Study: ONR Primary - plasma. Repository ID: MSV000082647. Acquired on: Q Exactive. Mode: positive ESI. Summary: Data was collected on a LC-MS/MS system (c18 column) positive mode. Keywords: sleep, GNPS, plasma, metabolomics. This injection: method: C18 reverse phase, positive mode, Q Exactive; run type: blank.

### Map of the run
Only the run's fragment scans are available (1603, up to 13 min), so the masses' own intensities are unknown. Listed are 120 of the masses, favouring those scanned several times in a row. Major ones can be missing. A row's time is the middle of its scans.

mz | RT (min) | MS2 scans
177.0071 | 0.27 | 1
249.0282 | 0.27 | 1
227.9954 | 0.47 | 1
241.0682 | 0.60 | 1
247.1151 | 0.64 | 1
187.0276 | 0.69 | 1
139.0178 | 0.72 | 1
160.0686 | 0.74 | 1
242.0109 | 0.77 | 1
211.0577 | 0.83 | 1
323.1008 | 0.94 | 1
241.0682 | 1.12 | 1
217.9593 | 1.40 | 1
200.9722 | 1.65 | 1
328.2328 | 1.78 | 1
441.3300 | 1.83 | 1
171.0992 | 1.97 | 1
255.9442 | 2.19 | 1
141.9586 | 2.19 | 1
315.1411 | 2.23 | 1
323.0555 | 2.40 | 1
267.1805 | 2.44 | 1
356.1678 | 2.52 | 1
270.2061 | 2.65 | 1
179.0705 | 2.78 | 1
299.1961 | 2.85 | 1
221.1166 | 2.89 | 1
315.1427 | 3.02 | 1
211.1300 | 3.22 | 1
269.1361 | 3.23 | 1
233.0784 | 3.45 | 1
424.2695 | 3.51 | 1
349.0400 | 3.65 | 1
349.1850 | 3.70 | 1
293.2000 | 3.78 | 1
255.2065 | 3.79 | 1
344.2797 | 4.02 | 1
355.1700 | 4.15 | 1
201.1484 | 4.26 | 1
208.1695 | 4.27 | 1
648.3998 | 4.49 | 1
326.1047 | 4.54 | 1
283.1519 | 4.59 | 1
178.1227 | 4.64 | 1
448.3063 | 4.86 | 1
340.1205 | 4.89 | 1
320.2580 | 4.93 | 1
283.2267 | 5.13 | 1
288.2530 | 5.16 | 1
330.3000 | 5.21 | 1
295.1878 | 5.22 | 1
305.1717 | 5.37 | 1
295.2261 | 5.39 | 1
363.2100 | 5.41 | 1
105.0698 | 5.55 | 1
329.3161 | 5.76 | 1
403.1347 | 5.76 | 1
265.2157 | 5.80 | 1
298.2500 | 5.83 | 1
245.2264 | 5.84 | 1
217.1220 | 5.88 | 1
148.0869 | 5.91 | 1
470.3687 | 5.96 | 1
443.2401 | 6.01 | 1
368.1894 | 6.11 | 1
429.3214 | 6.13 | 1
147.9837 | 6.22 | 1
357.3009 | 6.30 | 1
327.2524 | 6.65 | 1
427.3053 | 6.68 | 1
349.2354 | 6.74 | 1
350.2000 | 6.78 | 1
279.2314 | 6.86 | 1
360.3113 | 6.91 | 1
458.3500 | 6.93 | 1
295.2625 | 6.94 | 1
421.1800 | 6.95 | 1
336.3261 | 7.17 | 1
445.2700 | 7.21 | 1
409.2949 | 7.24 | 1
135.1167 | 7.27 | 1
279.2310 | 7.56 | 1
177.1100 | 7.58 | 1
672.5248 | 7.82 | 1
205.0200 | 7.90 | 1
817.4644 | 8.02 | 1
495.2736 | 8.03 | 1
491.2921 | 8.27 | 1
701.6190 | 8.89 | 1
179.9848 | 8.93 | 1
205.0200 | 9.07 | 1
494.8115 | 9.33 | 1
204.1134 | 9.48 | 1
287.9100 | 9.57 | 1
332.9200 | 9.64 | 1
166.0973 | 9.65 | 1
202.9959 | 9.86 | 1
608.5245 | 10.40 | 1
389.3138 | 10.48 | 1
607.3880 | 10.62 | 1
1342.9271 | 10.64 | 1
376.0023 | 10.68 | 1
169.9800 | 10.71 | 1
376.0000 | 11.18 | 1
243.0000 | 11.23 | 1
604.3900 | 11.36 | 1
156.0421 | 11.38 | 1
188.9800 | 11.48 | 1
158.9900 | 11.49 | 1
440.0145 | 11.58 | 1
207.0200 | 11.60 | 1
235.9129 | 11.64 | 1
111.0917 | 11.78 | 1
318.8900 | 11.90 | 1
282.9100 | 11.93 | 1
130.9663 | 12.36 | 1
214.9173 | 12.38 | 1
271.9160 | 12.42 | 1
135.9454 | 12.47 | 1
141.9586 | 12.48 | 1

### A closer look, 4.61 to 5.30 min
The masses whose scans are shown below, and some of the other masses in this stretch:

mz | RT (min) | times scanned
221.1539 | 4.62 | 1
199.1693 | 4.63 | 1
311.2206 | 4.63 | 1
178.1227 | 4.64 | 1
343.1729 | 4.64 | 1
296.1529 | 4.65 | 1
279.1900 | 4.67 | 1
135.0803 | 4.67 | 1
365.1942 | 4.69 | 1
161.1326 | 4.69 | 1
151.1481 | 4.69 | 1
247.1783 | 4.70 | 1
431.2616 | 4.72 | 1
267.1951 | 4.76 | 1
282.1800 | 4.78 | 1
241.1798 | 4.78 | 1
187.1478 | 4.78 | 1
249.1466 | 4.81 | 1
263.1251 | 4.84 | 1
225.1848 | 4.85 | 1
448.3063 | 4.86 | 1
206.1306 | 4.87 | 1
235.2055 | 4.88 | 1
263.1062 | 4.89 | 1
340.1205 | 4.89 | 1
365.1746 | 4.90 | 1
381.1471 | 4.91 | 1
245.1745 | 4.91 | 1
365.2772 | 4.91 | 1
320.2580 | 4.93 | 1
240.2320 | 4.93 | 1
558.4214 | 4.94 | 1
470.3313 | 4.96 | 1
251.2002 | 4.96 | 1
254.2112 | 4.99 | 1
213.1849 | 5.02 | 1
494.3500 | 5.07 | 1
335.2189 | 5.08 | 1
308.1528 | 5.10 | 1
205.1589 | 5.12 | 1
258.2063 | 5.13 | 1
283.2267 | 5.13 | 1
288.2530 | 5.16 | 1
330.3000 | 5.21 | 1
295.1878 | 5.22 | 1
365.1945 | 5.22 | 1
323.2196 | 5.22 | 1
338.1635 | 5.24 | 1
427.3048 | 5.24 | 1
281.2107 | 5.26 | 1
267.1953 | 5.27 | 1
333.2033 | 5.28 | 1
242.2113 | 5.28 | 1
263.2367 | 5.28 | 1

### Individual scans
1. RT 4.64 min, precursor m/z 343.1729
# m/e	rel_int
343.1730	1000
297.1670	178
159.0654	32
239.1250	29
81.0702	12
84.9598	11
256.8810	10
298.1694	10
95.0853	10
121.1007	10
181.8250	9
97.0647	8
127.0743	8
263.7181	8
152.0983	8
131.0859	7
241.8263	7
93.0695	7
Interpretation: Ion formula probably C15H28NaO7+.
Fragment ions:
  343.1730 C15H28NaO7+ precursor
  297.1670 C14H26NaO5+ (CH2O2 lost)
  239.1250 C11H20NaO4+ (C4H8O3 lost)
  159.0654 C7H11O4+ (C8H17NaO3 lost)
  131.0859 C10H11+
  121.1007 C9H13+
  97.0647 C6H9O+
  95.0853 C7H11+
  93.0695 C7H9+
  81.0702 C6H9+

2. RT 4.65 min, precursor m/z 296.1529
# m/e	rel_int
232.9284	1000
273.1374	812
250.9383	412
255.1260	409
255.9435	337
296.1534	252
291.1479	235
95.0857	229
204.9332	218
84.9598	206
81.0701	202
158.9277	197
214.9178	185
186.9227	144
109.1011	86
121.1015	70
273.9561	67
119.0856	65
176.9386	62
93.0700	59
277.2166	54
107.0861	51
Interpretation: Low-mass fragments fit 121.1015 C9H13+, 119.0856 C9H11+, 109.1011 C8H13+, 107.0861 C8H11+, 95.0857 C7H11+, 93.0700 C7H9+, 81.0701 C6H9+.

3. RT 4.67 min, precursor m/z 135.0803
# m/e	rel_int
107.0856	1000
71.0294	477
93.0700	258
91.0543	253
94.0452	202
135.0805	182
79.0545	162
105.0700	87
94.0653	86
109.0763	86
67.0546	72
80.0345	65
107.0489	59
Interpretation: C9H11O+; most likely C9H10O as [M+H]+. No structure assigned.
Structure candidates for C9H10O [M+H]+, most likely first:
  2,4-Dimethylbenzaldehyde, Cc1ccc(C=O)c(C)c1 (15%)
  3,4-Dimethylbenzaldehyde, Cc1ccc(C=O)cc1C (9%)
  3,5-Dimethylbenzaldehyde, Cc1cc(C)cc(C=O)c1 (5%)
  2,3-Dimethylbenzaldehyde, Cc1cccc(C=O)c1C (4%)
  not listed (67%)
Fragment ions:
  135.0805 C9H11O+ precursor
  107.0856 C8H11+ (CO lost)
  107.0489 C7H7O+ (C2H4 lost)
  105.0700 C8H9+ (CH2O lost)
  93.0700 C7H9+ (C2H2O lost)
  91.0543 C7H7+ (C2H4O lost)
  79.0545 C6H7+ (C3H4O lost)
  67.0546 C5H7+ (C4H4O lost)

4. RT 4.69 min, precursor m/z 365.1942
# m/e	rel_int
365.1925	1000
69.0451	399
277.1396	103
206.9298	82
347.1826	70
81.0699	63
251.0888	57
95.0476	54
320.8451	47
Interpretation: Neutral losses: H2O to 347.1826. Low-mass fragments fit 81.0699 C6H9+, 69.0451 C3H5N2+.

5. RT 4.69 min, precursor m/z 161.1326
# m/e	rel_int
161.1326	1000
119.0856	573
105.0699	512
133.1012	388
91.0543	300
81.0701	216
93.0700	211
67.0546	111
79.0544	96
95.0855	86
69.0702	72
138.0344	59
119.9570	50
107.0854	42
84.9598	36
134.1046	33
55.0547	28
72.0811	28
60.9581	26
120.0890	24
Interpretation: The ion is C12H17+.
Fragment ions:
  161.1326 C12H17+ precursor
  133.1012 C10H13+ (C2H4 lost)
  119.0856 C9H11+ (C3H6 lost)
  107.0854 C8H11+ (C4H6 lost)
  105.0699 C8H9+ (C4H8 lost)
  95.0855 C7H11+ (C5H6 lost)
  93.0700 C7H9+ (C5H8 lost)
  91.0543 C7H7+ (C5H10 lost)
  81.0701 C6H9+ (C6H8 lost)
  79.0544 C6H7+ (C6H10 lost)
  69.0702 C5H9+ (C7H8 lost)
  67.0546 C5H7+ (C7H10 lost)
  55.0547 C4H7+ (C8H10 lost)

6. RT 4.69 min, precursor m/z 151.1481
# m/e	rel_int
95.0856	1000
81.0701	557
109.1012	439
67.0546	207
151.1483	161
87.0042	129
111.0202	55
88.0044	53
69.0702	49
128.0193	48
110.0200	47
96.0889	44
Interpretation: The ion is C11H19+.
Fragment ions:
  151.1483 C11H19+ precursor
  109.1012 C8H13+ (C3H6 lost)
  95.0856 C7H11+ (C4H8 lost)
  81.0701 C6H9+ (C5H10 lost)
  69.0702 C5H9+ (C6H10 lost)
  67.0546 C5H7+ (C6H12 lost)

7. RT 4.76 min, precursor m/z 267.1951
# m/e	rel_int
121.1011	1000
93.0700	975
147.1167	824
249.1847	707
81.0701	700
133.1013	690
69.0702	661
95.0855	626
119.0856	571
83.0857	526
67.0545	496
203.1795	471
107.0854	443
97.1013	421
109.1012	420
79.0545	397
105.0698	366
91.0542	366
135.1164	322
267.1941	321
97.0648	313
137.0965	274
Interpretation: The ion is C16H27O3+.
Fragment ions:
  267.1941 C16H27O3+ precursor
  249.1847 C16H25O2+ (H2O lost)
  203.1795 C15H23+ (CH2O2 + H2O lost)
  147.1167 C11H15+ (C5H12O3 lost)
  137.0965 C9H13O+ (C7H14O2 lost)
  135.1164 C10H15+ (C6H12O3 lost)
  133.1013 C10H13+ (C6H14O3 lost)
  121.1011 C9H13+ (C7H14O3 lost)
  119.0856 C9H11+ (C7H16O3 lost)
  109.1012 C8H13+ (C8H14O3 lost)
  107.0854 C8H11+ (C8H16O3 lost)
  105.0698 C8H9+ (C8H18O3 lost)
  97.1013 C7H13+ (C9H14O3 lost)
  97.0648 C6H9O+ (C10H18O2 lost)
  95.0855 C7H11+ (C9H16O3 lost)
  93.0700 C7H9+ (C9H18O3 lost)
  91.0542 C7H7+ (C9H20O3 lost)
  83.0857 C6H11+ (C10H16O3 lost)
  81.0701 C6H9+ (C10H18O3 lost)
  79.0545 C6H7+ (C10H20O3 lost)
  69.0702 C5H9+ (C11H18O3 lost)
  67.0545 C5H7+

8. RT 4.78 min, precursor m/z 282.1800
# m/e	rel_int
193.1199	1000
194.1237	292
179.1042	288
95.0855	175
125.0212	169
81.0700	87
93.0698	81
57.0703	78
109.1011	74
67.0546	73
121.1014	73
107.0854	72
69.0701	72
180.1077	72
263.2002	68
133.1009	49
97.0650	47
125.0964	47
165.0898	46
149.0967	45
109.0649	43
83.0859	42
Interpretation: Low-mass fragments fit 121.1014 C9H13+, 109.1011 C8H13+, 107.0854 C8H11+, 95.0855 C7H11+, 93.0698 C7H9+, 81.0700 C6H9+, 69.0701 C5H9+, 67.0546 C5H7+, 57.0703 C4H9+.

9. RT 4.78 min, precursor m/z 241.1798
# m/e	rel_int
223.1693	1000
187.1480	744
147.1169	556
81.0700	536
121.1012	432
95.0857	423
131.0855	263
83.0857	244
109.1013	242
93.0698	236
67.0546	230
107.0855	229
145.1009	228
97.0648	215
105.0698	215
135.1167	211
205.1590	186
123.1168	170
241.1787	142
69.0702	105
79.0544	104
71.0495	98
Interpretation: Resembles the [M+H-H2O]+ spectrum of 8-hydroxy-8-(3-octyloxiran-2-yl)octanoic acid (CCCCCCCCC1OC1C(O)CCCCCCC(=O)O, m/z 297.2424); the precursor differs by -C4H8. 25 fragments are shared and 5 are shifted. Ion formula C14H25O3+. The link is tentative.
Fragment ions:
  241.1787 C14H25O3+ precursor
  223.1693 C14H23O2+ (H2O lost)
  205.1590 C14H21O+ (2 H2O lost)
  187.1480 C14H19+ (3 H2O lost)
  147.1169 C11H15+
  135.1167 C10H15+ (C4H10O3 lost)
  131.0855 C10H11+
  123.1168 C9H15+ (C5H10O3 lost)
  121.1012 C9H13+ (C5H12O3 lost)
  109.1013 C8H13+ (C6H12O3 lost)
  107.0855 C8H11+ (C6H14O3 lost)
  105.0698 C8H9+
  97.0648 C6H9O+ (C8H16O2 lost)
  95.0857 C7H11+ (C7H14O3 lost)
  93.0698 C7H9+ (C7H16O3 lost)
  83.0857 C6H11+ (C8H14O3 lost)
  81.0700 C6H9+ (C8H16O3 lost)
  79.0544 C6H7+ (C8H18O3 lost)
  69.0702 C5H9+ (C9H16O3 lost)
  67.0546 C5H7+ (C9H18O3 lost)

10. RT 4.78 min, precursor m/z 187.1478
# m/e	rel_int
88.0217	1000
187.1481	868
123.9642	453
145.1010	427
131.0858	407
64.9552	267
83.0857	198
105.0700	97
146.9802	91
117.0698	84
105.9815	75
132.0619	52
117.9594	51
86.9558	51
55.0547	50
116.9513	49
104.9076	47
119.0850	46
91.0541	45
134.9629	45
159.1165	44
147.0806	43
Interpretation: The ion is C14H19+. Possibly formed in the source.

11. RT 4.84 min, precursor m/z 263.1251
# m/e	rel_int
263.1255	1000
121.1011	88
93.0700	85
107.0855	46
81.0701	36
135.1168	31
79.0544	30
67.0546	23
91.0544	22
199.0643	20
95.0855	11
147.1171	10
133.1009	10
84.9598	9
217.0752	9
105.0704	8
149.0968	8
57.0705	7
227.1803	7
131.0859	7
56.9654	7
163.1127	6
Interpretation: The ion is C13H20NaO4+. This ion alone may not settle the call.
Fragment ions:
  263.1255 C13H20NaO4+ precursor
  163.1127 C11H15O+ (C2H5NaO3 lost)
  149.0968 C10H13O+ (C3H7NaO3 lost)
  147.1171 C11H15+ (C2H5NaO4 lost)
  135.1168 C10H15+ (C3H5NaO4 lost)
  133.1009 C10H13+ (C3H7NaO4 lost)
  131.0859 C10H11+
  121.1011 C9H13+ (C4H7NaO4 lost)
  107.0855 C8H11+ (C5H9NaO4 lost)
  105.0704 C8H9+ (C5H11NaO4 lost)
  95.0855 C7H11+ (C6H9NaO4 lost)
  93.0700 C7H9+ (C6H11NaO4 lost)
  91.0544 C7H7+ (C6H13NaO4 lost)
  81.0701 C6H9+ (C7H11NaO4 lost)
  79.0544 C6H7+ (C7H13NaO4 lost)
  67.0546 C5H7+ (C8H13NaO4 lost)
  57.0705 C4H9+

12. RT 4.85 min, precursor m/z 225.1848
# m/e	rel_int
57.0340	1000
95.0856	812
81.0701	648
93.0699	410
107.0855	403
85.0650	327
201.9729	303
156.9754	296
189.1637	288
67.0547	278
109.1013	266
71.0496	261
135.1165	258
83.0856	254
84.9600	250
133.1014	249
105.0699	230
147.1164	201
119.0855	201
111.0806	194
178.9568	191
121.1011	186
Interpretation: The ion is C14H25O2+.
Fragment ions:
  189.1637 C14H21+ (2 H2O lost)
  147.1164 C11H15+
  135.1165 C10H15+ (C4H10O2 lost)
  121.1011 C9H13+ (C5H12O2 lost)
  119.0855 C9H11+
  111.0806 C7H11O+ (C7H14O lost)
  109.1013 C8H13+ (C6H12O2 lost)
  107.0855 C8H11+ (C6H14O2 lost)
  105.0699 C8H9+
  95.0856 C7H11+ (C7H14O2 lost)
  93.0699 C7H9+ (C7H16O2 lost)
  85.0650 C5H9O+ (C9H16O lost)
  83.0856 C6H11+ (C8H14O2 lost)
  81.0701 C6H9+ (C8H16O2 lost)
  71.0496 C4H7O+ (C10H18O lost)
  67.0547 C5H7+ (C9H18O2 lost)
  57.0340 C3H5O+ (C11H20O lost)

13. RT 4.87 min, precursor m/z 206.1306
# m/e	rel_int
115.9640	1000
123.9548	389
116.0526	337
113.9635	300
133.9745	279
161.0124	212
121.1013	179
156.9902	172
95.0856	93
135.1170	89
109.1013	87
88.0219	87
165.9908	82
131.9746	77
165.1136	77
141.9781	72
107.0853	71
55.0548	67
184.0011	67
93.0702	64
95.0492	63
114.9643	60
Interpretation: Low-mass fragments fit 135.1170 C10H15+, 121.1013 C9H13+, 109.1013 C8H13+, 107.0853 C8H11+, 95.0856 C7H11+, 95.0492 C6H7O+, 93.0702 C7H9+, 55.0548 C4H7+.

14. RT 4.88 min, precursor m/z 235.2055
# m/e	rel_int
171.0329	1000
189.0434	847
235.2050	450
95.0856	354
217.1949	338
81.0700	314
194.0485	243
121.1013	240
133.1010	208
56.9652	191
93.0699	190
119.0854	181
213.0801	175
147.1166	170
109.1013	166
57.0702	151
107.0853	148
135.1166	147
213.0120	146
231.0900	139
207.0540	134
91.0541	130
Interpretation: C16H27O+; most likely C16H26O as [M+H]+. No structure assigned.
Fragment ions:
  235.2050 C16H27O+ precursor
  217.1949 C16H25+ (H2O lost)
  147.1166 C11H15+ (C5H12O lost)
  135.1166 C10H15+ (C6H12O lost)
  133.1010 C10H13+ (C6H14O lost)
  121.1013 C9H13+ (C7H14O lost)
  119.0854 C9H11+ (C7H16O lost)
  109.1013 C8H13+ (C8H14O lost)
  107.0853 C8H11+ (C8H16O lost)
  95.0856 C7H11+ (C9H16O lost)
  93.0699 C7H9+ (C9H18O lost)
  91.0541 C7H7+ (C9H20O lost)
  81.0700 C6H9+ (C10H18O lost)
  57.0702 C4H9+ (C12H18O lost)

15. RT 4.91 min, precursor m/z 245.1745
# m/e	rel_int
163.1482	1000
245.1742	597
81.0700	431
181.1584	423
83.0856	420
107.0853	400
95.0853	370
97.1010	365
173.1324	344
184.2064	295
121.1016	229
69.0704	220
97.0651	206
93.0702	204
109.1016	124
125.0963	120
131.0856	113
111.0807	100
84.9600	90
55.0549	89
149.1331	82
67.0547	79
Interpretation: [M+H]+ of C13H24O4. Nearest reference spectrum Brassylic acid, O=C(O)CCCCCCCCCCCC(=O)O; the fit is partial, so an isomer is as likely. Shorthand FA 13:1;O2. Chain, branch and double-bond positions are not determined. (Lipids and lipid-like molecules / Fatty Acyls).
Fragment ions:
  245.1742 C13H25O4+ precursor
  181.1584 C12H21O+ (CH2O2 + H2O lost)
  173.1324 C13H17+
  163.1482 C12H19+
  149.1331 C11H17+
  131.0856 C10H11+
  125.0963 C8H13O+ (C5H12O3 lost)
  121.1016 C9H13+
  111.0807 C7H11O+ (C6H14O3 lost)
  109.1016 C8H13+ (C5H12O4 lost)
  107.0853 C8H11+
  97.1010 C7H13+ (C6H12O4 lost)
  97.0651 C6H9O+ (C7H16O3 lost)
  95.0853 C7H11+ (C6H14O4 lost)
  93.0702 C7H9+
  83.0856 C6H11+ (C7H14O4 lost)
  81.0700 C6H9+ (C7H16O4 lost)
  69.0704 C5H9+ (C8H16O4 lost)
  67.0547 C5H7+ (C8H18O4 lost)
  55.0549 C4H7+ (C9H18O4 lost)

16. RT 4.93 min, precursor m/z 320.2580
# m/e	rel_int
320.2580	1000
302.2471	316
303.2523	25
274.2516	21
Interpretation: C20H34NO2+; most likely C20H33NO2 as [M+H]+. No structure assigned.
Fragment ions:
  320.2580 C20H34NO2+ precursor
  302.2471 C20H32NO+ (H2O lost)
  274.2516 C19H32N+ (CH2O2 lost)

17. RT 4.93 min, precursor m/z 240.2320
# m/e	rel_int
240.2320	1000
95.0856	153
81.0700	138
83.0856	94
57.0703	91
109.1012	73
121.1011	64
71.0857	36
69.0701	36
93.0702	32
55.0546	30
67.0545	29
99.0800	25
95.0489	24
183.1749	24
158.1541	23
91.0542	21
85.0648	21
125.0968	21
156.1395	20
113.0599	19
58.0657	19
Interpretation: C15H30NO+; most likely C15H29NO as [M+H]+. No structure assigned.
Fragment ions:
  240.2320 C15H30NO+ precursor
  183.1749 C12H23O+ (C3H7N lost)
  158.1541 C9H20NO+ (C6H10 lost)
  125.0968 C8H13O+ (C7H17N lost)
  121.1011 C9H13+
  109.1012 C8H13+ (C7H17NO lost)
  99.0800 C6H11O+ (C9H19N lost)
  95.0856 C7H11+ (C8H19NO lost)
  95.0489 C6H7O+
  93.0702 C7H9+
  91.0542 C7H7+
  85.0648 C5H9O+ (C10H21N lost)
  83.0856 C6H11+ (C9H19NO lost)
  81.0700 C6H9+ (C9H21NO lost)
  71.0857 C5H11+ (C10H19NO lost)
  69.0701 C5H9+ (C10H21NO lost)
  67.0545 C5H7+ (C10H23NO lost)
  58.0657 C3H8N+ (C12H22O lost)
  57.0703 C4H9+ (C11H21NO lost)
  55.0546 C4H7+ (C11H23NO lost)

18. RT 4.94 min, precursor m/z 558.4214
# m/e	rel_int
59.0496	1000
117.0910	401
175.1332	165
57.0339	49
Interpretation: PPG (9), CC(O)COC(C)COC(C)COC(C)COC(C)COC(C)COC(C)COC(C)COC(C)CO; C27H56O10, [M+NH4]+. No standard was run.
Structure candidates for C27H56O10 [M+NH4]+, most likely first:
  PPG (9), CC(O)COC(C)COC(C)COC(C)COC(C)COC(C)COC(C)COC(C)COC(C)CO (97%)
  not listed (3%)
Fragment ions:
  175.1332 C9H19O3+
  117.0910 C6H13O2+
  59.0496 C3H7O+
  57.0339 C3H5O+

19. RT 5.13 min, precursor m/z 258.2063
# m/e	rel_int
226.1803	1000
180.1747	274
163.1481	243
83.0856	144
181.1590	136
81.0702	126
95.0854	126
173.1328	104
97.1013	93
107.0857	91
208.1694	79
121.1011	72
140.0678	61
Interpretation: C14H28NO3+; most likely C14H27NO3 as [M+H]+. No structure assigned. Class: Fatty Acyls.
Structure candidates for C14H27NO3 [M+H]+, most likely first:
  COC(=O)CCCCCCCCCCCC(N)=O (in silico) (9%)
  14-amino-14-oxotetradecanoic acid, NC(=O)CCCCCCCCCCCCC(=O)O (in silico) (3%)
  not listed (88%)
Fragment ions:
  226.1803 C13H24NO2+ (CH4O lost)
  208.1694 C13H22NO+
  181.1590 C12H21O+ (C2H7NO2 lost)
  180.1747 C12H22N+ (C2H6O3 lost)
  173.1328 C13H17+
  163.1481 C12H19+
  121.1011 C9H13+
  107.0857 C8H11+
  97.1013 C7H13+ (C7H15NO3 lost)
  95.0854 C7H11+ (C7H17NO3 lost)
  83.0856 C6H11+ (C8H17NO3 lost)
  81.0702 C6H9+ (C8H19NO3 lost)

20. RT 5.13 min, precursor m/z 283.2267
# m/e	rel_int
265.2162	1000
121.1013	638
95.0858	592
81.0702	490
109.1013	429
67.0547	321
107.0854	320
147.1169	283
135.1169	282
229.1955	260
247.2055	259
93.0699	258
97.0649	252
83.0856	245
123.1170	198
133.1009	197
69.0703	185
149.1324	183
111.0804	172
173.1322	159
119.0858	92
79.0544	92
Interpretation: Level 3: related to FA 18:2;O, with -CH2 (-14.0157 Da). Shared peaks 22, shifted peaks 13. So [M+H]+ of C17H30O3. Most simply one CH2 fewer (demethylated form or lower homolog), position undetermined. The link is tentative.
Fragment ions:
  265.2162 C17H29O2+ (H2O lost)
  247.2055 C17H27O+ (2 H2O lost)
  229.1955 C17H25+ (3 H2O lost)
  149.1324 C11H17+ (C6H14O3 lost)
  147.1169 C11H15+
  135.1169 C10H15+ (C7H16O3 lost)
  133.1009 C10H13+
  123.1170 C9H15+ (C8H16O3 lost)
  121.1013 C9H13+ (C8H18O3 lost)
  119.0858 C9H11+
  111.0804 C7H11O+ (C10H20O2 lost)
  109.1013 C8H13+ (C9H18O3 lost)
  107.0854 C8H11+ (C9H20O3 lost)
  97.0649 C6H9O+ (C11H22O2 lost)
  95.0858 C7H11+ (C10H20O3 lost)
  93.0699 C7H9+ (C10H22O3 lost)
  83.0856 C6H11+
  81.0702 C6H9+
  79.0544 C6H7+
  69.0703 C5H9+
  67.0547 C5H7+

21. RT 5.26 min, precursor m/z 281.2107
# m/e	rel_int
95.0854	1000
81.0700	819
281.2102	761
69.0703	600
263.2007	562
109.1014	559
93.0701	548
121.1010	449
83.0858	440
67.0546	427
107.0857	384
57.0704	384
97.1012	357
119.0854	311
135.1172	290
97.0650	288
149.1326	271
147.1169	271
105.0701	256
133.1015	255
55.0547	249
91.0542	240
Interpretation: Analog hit: FA 18:3;O | [M+H]+ | delta -14.0157 | -CH2. (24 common, 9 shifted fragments) That gives C17H28O3 ([M+H]+). Probably one CH2 fewer (demethylated form or lower homolog); the site is not known. The scaffold is a hypothesis.
Fragment ions:
  281.2102 C17H29O3+ precursor
  263.2007 C17H27O2+ (H2O lost)
  149.1326 C11H17+ (C6H12O3 lost)
  147.1169 C11H15+ (C6H14O3 lost)
  135.1172 C10H15+ (C7H14O3 lost)
  133.1015 C10H13+ (C7H16O3 lost)
  121.1010 C9H13+ (C8H16O3 lost)
  119.0854 C9H11+ (C8H18O3 lost)
  109.1014 C8H13+ (C9H16O3 lost)
  107.0857 C8H11+ (C9H18O3 lost)
  105.0701 C8H9+ (C9H20O3 lost)
  97.1012 C7H13+ (C10H16O3 lost)
  97.0650 C6H9O+ (C11H20O2 lost)
  95.0854 C7H11+ (C10H18O3 lost)
  93.0701 C7H9+ (C10H20O3 lost)
  91.0542 C7H7+ (C10H22O3 lost)
  83.0858 C6H11+ (C11H18O3 lost)
  81.0700 C6H9+
  69.0703 C5H9+
  67.0546 C5H7+
  57.0704 C4H9+
  55.0547 C4H7+

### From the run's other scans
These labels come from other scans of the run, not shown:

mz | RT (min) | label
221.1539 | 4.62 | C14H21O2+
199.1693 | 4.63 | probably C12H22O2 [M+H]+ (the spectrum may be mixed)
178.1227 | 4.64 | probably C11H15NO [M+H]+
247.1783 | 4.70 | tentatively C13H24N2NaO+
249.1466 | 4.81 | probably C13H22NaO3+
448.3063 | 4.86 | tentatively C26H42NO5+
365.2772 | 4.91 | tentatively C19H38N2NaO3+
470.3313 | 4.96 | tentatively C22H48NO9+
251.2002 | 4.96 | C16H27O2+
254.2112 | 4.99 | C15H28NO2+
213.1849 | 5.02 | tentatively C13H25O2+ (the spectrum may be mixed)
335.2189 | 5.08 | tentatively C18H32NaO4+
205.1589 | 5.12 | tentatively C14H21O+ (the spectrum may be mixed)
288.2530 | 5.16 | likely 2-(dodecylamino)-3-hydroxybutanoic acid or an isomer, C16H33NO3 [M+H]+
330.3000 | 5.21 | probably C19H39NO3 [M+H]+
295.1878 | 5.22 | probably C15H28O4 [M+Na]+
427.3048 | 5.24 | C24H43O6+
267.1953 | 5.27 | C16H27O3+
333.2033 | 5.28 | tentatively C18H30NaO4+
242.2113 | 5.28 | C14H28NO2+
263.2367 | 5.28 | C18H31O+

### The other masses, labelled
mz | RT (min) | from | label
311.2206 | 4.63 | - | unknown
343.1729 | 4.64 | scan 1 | tentatively C15H28NaO7+
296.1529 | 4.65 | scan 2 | unknown
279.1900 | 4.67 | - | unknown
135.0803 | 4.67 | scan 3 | probably C9H10O [M+H]+
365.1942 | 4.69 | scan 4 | unknown
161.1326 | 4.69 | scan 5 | C12H17+
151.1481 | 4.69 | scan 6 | C11H19+
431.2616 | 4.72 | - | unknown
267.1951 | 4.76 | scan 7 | C16H27O3+
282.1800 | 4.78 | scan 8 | unknown
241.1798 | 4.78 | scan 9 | C14H25O3+
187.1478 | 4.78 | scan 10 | probably C14H19+
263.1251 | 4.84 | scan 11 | probably C13H20NaO4+
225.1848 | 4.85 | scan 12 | C14H25O2+
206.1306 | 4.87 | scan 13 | unknown
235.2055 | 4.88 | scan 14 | probably C16H26O [M+H]+
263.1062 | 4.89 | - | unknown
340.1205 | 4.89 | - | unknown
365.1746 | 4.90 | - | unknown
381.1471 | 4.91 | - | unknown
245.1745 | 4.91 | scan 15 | tentatively Brassylic acid or an isomer, C13H24O4 [M+H]+, usually a lab contaminant
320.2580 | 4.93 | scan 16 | probably C20H33NO2 [M+H]+
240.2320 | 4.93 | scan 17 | probably C15H29NO [M+H]+
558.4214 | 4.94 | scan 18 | PPG (9), C27H56O10 [M+NH4]+, usually a lab contaminant
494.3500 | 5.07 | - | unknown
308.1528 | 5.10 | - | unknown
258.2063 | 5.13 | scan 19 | probably C14H27NO3 [M+H]+
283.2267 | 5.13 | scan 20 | probably C17H30O3 [M+H]+
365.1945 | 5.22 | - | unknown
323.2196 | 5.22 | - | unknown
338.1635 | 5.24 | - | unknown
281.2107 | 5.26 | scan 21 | probably C17H28O3 [M+H]+